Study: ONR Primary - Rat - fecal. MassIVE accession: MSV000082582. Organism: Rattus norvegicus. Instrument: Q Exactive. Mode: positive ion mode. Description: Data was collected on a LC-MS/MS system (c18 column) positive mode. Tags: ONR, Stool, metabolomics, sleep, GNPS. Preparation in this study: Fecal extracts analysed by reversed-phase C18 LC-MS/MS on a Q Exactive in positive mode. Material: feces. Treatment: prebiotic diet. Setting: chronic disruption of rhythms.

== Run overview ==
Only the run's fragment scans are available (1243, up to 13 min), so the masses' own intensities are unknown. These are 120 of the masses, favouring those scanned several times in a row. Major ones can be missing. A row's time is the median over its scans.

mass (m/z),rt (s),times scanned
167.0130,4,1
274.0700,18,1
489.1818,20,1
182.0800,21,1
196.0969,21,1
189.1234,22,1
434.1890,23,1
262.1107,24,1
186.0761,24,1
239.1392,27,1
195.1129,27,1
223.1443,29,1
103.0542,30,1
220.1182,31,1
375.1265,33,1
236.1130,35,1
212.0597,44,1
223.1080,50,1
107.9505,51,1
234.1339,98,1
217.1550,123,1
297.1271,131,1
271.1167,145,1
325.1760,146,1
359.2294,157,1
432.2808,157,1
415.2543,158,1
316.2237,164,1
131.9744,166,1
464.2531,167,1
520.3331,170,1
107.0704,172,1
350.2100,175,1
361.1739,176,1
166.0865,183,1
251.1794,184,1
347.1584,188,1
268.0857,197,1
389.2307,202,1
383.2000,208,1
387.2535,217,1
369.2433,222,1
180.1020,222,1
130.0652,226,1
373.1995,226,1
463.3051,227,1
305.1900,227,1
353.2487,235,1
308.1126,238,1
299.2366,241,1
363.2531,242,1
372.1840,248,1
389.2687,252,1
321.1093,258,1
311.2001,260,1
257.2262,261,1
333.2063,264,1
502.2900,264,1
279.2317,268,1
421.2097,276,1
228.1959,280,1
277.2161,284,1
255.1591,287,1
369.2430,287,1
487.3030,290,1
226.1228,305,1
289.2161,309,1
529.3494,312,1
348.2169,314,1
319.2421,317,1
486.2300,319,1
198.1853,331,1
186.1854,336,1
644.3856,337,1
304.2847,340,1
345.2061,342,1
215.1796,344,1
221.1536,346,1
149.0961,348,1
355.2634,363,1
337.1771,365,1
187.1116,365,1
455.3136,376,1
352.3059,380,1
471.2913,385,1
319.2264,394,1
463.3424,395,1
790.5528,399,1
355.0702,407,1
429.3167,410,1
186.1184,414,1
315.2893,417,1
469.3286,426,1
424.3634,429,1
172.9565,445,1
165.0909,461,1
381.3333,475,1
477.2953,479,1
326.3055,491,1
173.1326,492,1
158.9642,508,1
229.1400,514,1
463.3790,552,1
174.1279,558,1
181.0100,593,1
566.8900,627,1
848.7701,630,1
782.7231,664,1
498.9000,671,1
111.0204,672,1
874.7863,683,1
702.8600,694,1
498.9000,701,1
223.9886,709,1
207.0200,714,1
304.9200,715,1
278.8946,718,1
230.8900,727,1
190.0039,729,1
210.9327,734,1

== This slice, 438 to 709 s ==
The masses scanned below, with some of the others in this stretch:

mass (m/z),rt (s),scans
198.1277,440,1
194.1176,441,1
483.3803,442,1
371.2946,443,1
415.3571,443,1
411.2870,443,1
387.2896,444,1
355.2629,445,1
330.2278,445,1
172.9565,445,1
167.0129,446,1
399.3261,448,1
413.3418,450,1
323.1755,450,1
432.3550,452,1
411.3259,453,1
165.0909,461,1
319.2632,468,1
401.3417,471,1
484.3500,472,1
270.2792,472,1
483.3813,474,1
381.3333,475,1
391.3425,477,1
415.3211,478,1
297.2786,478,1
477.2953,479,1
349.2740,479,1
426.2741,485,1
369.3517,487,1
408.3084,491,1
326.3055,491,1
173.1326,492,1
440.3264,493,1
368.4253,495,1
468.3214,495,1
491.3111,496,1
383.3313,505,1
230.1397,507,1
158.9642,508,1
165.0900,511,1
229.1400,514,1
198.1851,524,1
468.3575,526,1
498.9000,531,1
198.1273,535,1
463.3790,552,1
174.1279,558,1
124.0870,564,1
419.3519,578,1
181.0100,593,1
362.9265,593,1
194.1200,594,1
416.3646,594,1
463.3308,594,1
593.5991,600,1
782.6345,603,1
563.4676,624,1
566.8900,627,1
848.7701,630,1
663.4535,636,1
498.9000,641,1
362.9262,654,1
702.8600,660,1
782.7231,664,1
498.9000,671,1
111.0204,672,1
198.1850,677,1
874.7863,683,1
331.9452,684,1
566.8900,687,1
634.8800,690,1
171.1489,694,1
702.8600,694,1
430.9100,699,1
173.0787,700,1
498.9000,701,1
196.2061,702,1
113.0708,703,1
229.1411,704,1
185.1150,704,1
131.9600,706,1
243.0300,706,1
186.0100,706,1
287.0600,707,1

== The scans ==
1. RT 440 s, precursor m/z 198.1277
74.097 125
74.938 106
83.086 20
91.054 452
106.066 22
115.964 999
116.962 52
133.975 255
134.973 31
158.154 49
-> Composition C14H16N+; not identified further. Much of the strong signal is not assigned to this ion.

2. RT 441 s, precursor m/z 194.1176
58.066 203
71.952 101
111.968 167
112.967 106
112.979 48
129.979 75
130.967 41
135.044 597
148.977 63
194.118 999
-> Assigned ions: 135.044 C8H7O2+, 58.066 C3H8N+. Likely formula C11H16NO2 ([M]+, ion C11H16NO2+).
Possible structures for C11H16NO2 [M]+ (probability): (4-carboxyphenyl)methyl-trimethylazanium, C[N+](C)(C)Cc1ccc(C(=O)O)cc1 0.53; other 0.47

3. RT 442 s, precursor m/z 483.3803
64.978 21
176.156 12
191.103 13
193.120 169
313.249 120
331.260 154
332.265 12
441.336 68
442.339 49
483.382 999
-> Ion formula probably C30H52NaO3+. This scan alone may not settle the call.

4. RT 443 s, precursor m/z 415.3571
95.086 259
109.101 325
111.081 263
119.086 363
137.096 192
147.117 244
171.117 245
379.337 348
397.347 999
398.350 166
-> Peaks explained: 397.347 C28H45O+, 119.086 C9H11+. Likely formula C28H46O2 ([M+H]+, ion C28H47O2+).

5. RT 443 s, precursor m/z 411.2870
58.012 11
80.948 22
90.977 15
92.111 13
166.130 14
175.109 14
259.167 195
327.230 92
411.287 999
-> Ion formula probably C25H40NaO3+. This scan alone may not settle the call.

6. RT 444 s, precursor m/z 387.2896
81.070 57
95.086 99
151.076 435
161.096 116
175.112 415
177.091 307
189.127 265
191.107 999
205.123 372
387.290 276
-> Peaks explained: 191.107 C12H15O2+, 175.112 C12H15O+, 151.076 C9H11O2+. Ion formula probably C25H39O3+.

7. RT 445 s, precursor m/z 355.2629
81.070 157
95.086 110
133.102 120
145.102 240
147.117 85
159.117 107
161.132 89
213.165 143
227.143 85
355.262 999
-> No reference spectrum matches. Formula: undetermined. By mass alone: 159.117 C12H15+, 145.102 C11H13+, 133.102 C10H13+, 95.086 C7H11+, 81.070 C6H9+.

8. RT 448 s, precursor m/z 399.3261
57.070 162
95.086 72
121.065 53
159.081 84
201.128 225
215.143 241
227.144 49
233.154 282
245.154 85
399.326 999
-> Fragments: 233.154 C15H21O2+, 215.143 C15H19O+, 201.128 C14H17O+, 57.070 C4H9+. Ion formula probably C27H43O2+.

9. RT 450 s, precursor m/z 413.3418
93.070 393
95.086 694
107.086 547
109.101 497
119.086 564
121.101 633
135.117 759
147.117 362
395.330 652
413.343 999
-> Peaks explained: 395.330 C28H43O+, 135.117 C10H15+, 95.086 C7H11+. Composition C28H45O2+; not identified further.
Possible structures for C28H44O2 [M+H]+ (probability): 1alpha-hydroxyvitamin D2, C=C1C(=CC=C2CCCC3(C)C2CCC3C(C)C=CC(C)C(C)C)CC(O)CC1O 0.11; 3beta-hydroxyergosta-8,24(28)-dien-7-one, C=C(CCC(C)C1CCC2C3=C(CCC21C)C1(C)CCC(O)CC1CC3=O)C(C)C 0.05; other 0.84

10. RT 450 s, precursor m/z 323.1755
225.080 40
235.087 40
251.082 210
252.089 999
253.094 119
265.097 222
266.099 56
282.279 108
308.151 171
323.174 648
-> Fragments: 265.097 C16H13N2O2+, 251.082 C15H11N2O2+, 235.087 C15H11N2O+. [M+H]+ of C20H22N2O2; a weak lead is 1-(methylamino)-4-(pentylamino)anthracene-9,10-dione, CCCCCNc1ccc(NC)c2c1C(=O)c1ccccc1C2=O or something close to it.
Possible structures for C20H22N2O2 [M+H]+ (probability): 1-(methylamino)-4-(pentylamino)anthracene-9,10-dione, CCCCCNc1ccc(NC)c2c1C(=O)c1ccccc1C2=O 0.13; other 0.87

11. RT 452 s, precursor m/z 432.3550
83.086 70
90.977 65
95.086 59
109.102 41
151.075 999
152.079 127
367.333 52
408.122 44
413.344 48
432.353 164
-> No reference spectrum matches. Formula: undetermined. By mass alone: 95.086 C7H11+, 83.086 C6H11+.

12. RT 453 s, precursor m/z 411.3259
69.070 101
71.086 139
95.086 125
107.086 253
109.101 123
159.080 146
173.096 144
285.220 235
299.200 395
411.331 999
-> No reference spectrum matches. Candidate ion formulas, none certain: C28H43O2+ 0.87. If C28H43O2+: peaks explained: 299.200 C20H27O2+, 107.086 C8H11+.

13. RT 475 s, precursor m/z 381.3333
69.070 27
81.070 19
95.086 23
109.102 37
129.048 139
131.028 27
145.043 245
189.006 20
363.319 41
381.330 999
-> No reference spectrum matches. Formula: undetermined. By mass alone: 109.102 C8H13+, 95.086 C7H11+, 81.070 C6H9+, 69.070 C5H9+.

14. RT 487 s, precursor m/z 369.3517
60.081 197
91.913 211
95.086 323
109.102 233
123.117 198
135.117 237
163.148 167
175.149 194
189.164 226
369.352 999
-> Assigned product ions: 135.117 C10H15+, 109.102 C8H13+, 95.086 C7H11+. Ion formula probably C27H45+.

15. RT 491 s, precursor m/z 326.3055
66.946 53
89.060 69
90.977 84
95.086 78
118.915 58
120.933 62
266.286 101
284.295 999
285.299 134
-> Composition C20H40NO2+; not identified further. This scan alone may not settle the call.

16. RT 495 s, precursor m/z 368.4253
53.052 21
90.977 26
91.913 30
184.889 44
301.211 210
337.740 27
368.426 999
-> Ion formula probably C25H54N+.

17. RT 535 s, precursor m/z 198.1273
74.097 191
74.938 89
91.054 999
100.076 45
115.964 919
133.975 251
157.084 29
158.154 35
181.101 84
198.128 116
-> Fragments: 181.101 C14H13+, 91.054 C7H7+. Composition C14H16N+; not identified further.

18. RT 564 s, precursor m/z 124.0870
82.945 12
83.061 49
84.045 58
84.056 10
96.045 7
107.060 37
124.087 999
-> Composition C6H10N3+; not identified further.

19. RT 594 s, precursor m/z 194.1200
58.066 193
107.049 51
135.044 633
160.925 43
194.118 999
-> Fragments: 135.044 C8H7O2+, 107.049 C7H7O+, 58.066 C3H8N+. Likely formula C11H15NO2 ([M+H]+, ion C11H16NO2+).
Possible structures for C11H15NO2 [M+H]+ (probability): Butyl 4-aminobenzoate, CCCCOC(=O)c1ccc(N)cc1 0.18; pentyl pyridine-4-carboxylate, CCCCCOC(=O)c1ccncc1 0.04; other 0.78

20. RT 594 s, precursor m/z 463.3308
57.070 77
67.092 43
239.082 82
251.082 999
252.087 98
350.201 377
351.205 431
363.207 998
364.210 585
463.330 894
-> Peaks explained: 363.207 C23H27N2O2+, 251.082 C15H11N2O2+, 239.082 C14H11N2O2+, 57.070 C4H9+. [M+H]+ of C30H42N2O2; a weak lead is 1,4-bis(octylamino)anthracene-9,10-dione, CCCCCCCCNc1ccc(NCCCCCCCC)c2c1C(=O)c1ccccc1C2=O or something close to it. Likely class: Anthracenes.
Possible structures for C30H42N2O2 [M+H]+ (probability): 1,4-bis(octylamino)anthracene-9,10-dione, CCCCCCCCNc1ccc(NCCCCCCCC)c2c1C(=O)c1ccccc1C2=O 0.26; 1,4-bis(2-ethylhexylamino)anthracene-9,10-dione, CCCCC(CC)CNc1ccc(NCC(CC)CCCC)c2c1C(=O)c1ccccc1C2=O 0.26; other 0.48

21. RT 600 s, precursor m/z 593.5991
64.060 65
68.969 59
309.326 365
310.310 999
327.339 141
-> Assigned product ions: 327.339 C20H43N2O+, 310.310 C20H40NO+, 309.326 C20H41N2+. [M+H]+ of C38H76N2O2; probably CCCCCCCCCCCCCCCCCC(=O)NCCNC(=O)CCCCCCCCCCCCCCCCC or a near isomer.

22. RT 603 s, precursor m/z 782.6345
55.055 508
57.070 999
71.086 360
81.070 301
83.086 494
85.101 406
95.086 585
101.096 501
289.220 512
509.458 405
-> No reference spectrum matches. Formula: undetermined. By mass alone: 95.086 C7H11+, 85.101 C6H13+, 83.086 C6H11+, 57.070 C4H9+, 55.055 C4H7+.

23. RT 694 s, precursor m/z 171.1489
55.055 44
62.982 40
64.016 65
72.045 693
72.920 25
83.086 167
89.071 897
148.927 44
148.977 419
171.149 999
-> Likely formula C9H18N2O ([M+H]+, ion C9H19N2O+).
Possible structures for C9H18N2O [M+H]+ (probability): 3-Cyclohexyl-1,1-dimethylurea, CN(C)C(=O)NC1CCCCC1 0.28; other 0.72

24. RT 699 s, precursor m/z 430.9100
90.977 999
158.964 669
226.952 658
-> Reads as salt cluster ion.

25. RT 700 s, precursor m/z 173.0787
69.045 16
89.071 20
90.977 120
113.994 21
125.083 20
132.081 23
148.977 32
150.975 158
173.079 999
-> Ion formula probably C6H14NaO4+. The call may need more than this one scan.

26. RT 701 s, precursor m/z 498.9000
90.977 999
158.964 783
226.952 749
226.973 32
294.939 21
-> Reads as salt cluster ion.

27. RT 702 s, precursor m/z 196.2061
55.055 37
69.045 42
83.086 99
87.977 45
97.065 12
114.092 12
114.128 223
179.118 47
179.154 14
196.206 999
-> Likely N,N-Dicyclohexylmethylamine, CN(C1CCCCC1)C1CCCCC1 (C13H25N, [M+H]+). This scan alone may not settle the call.
Possible structures for C13H25N [M+H]+ (probability): N,N-Dicyclohexylmethylamine, CN(C1CCCCC1)C1CCCCC1 0.74; N-hept-6-enylcyclohexanamine, C=CCCCCCNC1CCCCC1 0.08; other 0.18

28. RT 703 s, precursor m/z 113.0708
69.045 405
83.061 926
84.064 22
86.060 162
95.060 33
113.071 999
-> Likely formula C5H8N2O ([M+H]+, ion C5H9N2O+).

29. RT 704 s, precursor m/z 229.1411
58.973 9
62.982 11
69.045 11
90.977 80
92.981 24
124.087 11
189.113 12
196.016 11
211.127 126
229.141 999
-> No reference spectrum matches. Formula: undetermined. By mass alone: 124.087 C6H10N3+, 69.045 C3H5N2+.

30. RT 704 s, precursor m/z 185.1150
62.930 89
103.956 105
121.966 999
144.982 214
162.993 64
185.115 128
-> Reads as inorganic or metal-containing ion.

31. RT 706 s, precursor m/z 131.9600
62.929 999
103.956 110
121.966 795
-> Reads as inorganic or metal-containing ion.

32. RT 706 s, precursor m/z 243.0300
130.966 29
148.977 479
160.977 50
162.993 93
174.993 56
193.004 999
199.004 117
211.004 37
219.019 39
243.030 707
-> Reads as metal adduct ion.

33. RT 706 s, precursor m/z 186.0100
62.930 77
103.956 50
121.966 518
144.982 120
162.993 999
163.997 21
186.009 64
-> Reads as inorganic or metal-containing ion.

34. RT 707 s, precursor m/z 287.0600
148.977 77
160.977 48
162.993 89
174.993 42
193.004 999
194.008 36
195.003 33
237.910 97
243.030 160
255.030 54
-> Likely iron adduct ion: FeC14H17NO2+.

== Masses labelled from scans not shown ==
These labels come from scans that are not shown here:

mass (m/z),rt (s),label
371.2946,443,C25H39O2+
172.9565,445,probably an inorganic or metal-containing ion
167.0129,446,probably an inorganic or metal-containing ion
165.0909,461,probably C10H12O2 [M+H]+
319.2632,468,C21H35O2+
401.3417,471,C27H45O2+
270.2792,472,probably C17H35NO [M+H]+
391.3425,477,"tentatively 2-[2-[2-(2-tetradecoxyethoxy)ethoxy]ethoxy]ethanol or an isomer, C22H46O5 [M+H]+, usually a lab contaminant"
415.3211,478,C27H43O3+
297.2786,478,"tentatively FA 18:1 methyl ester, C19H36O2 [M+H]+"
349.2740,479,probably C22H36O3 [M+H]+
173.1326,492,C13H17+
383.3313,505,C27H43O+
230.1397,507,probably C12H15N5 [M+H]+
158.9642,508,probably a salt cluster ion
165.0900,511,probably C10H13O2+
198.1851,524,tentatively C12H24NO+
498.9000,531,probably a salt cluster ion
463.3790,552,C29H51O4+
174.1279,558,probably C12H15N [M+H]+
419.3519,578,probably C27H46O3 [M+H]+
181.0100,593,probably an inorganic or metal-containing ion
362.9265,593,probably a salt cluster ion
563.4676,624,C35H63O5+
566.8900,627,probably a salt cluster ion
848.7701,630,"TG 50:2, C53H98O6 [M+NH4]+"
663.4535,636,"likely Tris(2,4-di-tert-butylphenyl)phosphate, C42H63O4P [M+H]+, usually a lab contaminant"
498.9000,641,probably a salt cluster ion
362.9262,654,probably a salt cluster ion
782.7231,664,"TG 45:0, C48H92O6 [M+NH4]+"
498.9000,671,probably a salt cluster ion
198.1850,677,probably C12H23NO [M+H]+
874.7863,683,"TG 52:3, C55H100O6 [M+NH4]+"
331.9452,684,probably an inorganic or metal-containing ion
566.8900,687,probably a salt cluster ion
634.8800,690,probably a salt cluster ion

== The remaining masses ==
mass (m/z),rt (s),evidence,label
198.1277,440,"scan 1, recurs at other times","probably C14H16N+ (the spectrum may be mixed) (perhaps background, or a peak's tail)"
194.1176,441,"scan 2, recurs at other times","probably C11H16NO2 [M]+ (perhaps background, or a peak's tail)"
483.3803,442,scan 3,tentatively C30H52NaO3+
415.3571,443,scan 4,probably C28H46O2 [M+H]+
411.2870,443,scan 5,tentatively C25H40NaO3+
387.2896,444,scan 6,tentatively C25H39O3+
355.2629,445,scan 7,unassigned
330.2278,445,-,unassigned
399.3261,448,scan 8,tentatively C27H43O2+
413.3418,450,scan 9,C28H45O2+
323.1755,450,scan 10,"tentatively 1-(methylamino)-4-(pentylamino)anthracene-9,10-dione or an isomer, C20H22N2O2 [M+H]+"
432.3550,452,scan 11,unassigned
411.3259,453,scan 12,unassigned
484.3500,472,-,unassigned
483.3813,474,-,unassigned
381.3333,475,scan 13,unassigned
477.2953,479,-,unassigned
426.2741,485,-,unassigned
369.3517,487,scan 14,tentatively C27H45+
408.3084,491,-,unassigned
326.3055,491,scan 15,probably C20H40NO2+
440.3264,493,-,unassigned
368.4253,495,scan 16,tentatively C25H54N+
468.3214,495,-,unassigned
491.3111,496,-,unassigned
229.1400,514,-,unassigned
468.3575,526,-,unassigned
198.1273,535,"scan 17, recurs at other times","probably C14H16N+ (perhaps background, or a peak's tail)"
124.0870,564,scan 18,C6H10N3+
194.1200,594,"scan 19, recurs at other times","probably C11H15NO2 [M+H]+ (perhaps background, or a peak's tail)"
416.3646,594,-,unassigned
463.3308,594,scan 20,"tentatively 1,4-bis(octylamino)anthracene-9,10-dione or an isomer, C30H42N2O2 [M+H]+, usually a lab contaminant"
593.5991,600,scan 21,"likely CCCCCCCCCCCCCCCCCC(=O)NCCNC(=O)CCCCCCCCCCCCCCCCC or an isomer, C38H76N2O2 [M+H]+, usually a lab contaminant"
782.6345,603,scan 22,unassigned
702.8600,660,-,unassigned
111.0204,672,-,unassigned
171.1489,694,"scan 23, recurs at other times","probably C9H18N2O [M+H]+ (perhaps background, or a peak's tail)"
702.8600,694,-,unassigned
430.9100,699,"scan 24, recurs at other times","probably a salt cluster ion (perhaps background, or a peak's tail)"
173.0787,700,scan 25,tentatively C6H14NaO4+
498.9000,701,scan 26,probably a salt cluster ion
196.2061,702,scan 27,"likely N,N-Dicyclohexylmethylamine, C13H25N [M+H]+, usually a lab contaminant"
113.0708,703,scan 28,probably C5H8N2O [M+H]+
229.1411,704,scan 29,unassigned
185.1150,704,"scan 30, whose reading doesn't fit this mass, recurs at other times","unassigned (perhaps background, or a peak's tail)"
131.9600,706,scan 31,probably an inorganic or metal-containing ion
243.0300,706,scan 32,probably a metal adduct ion
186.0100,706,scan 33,probably an inorganic or metal-containing ion
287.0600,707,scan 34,probably an iron adduct ion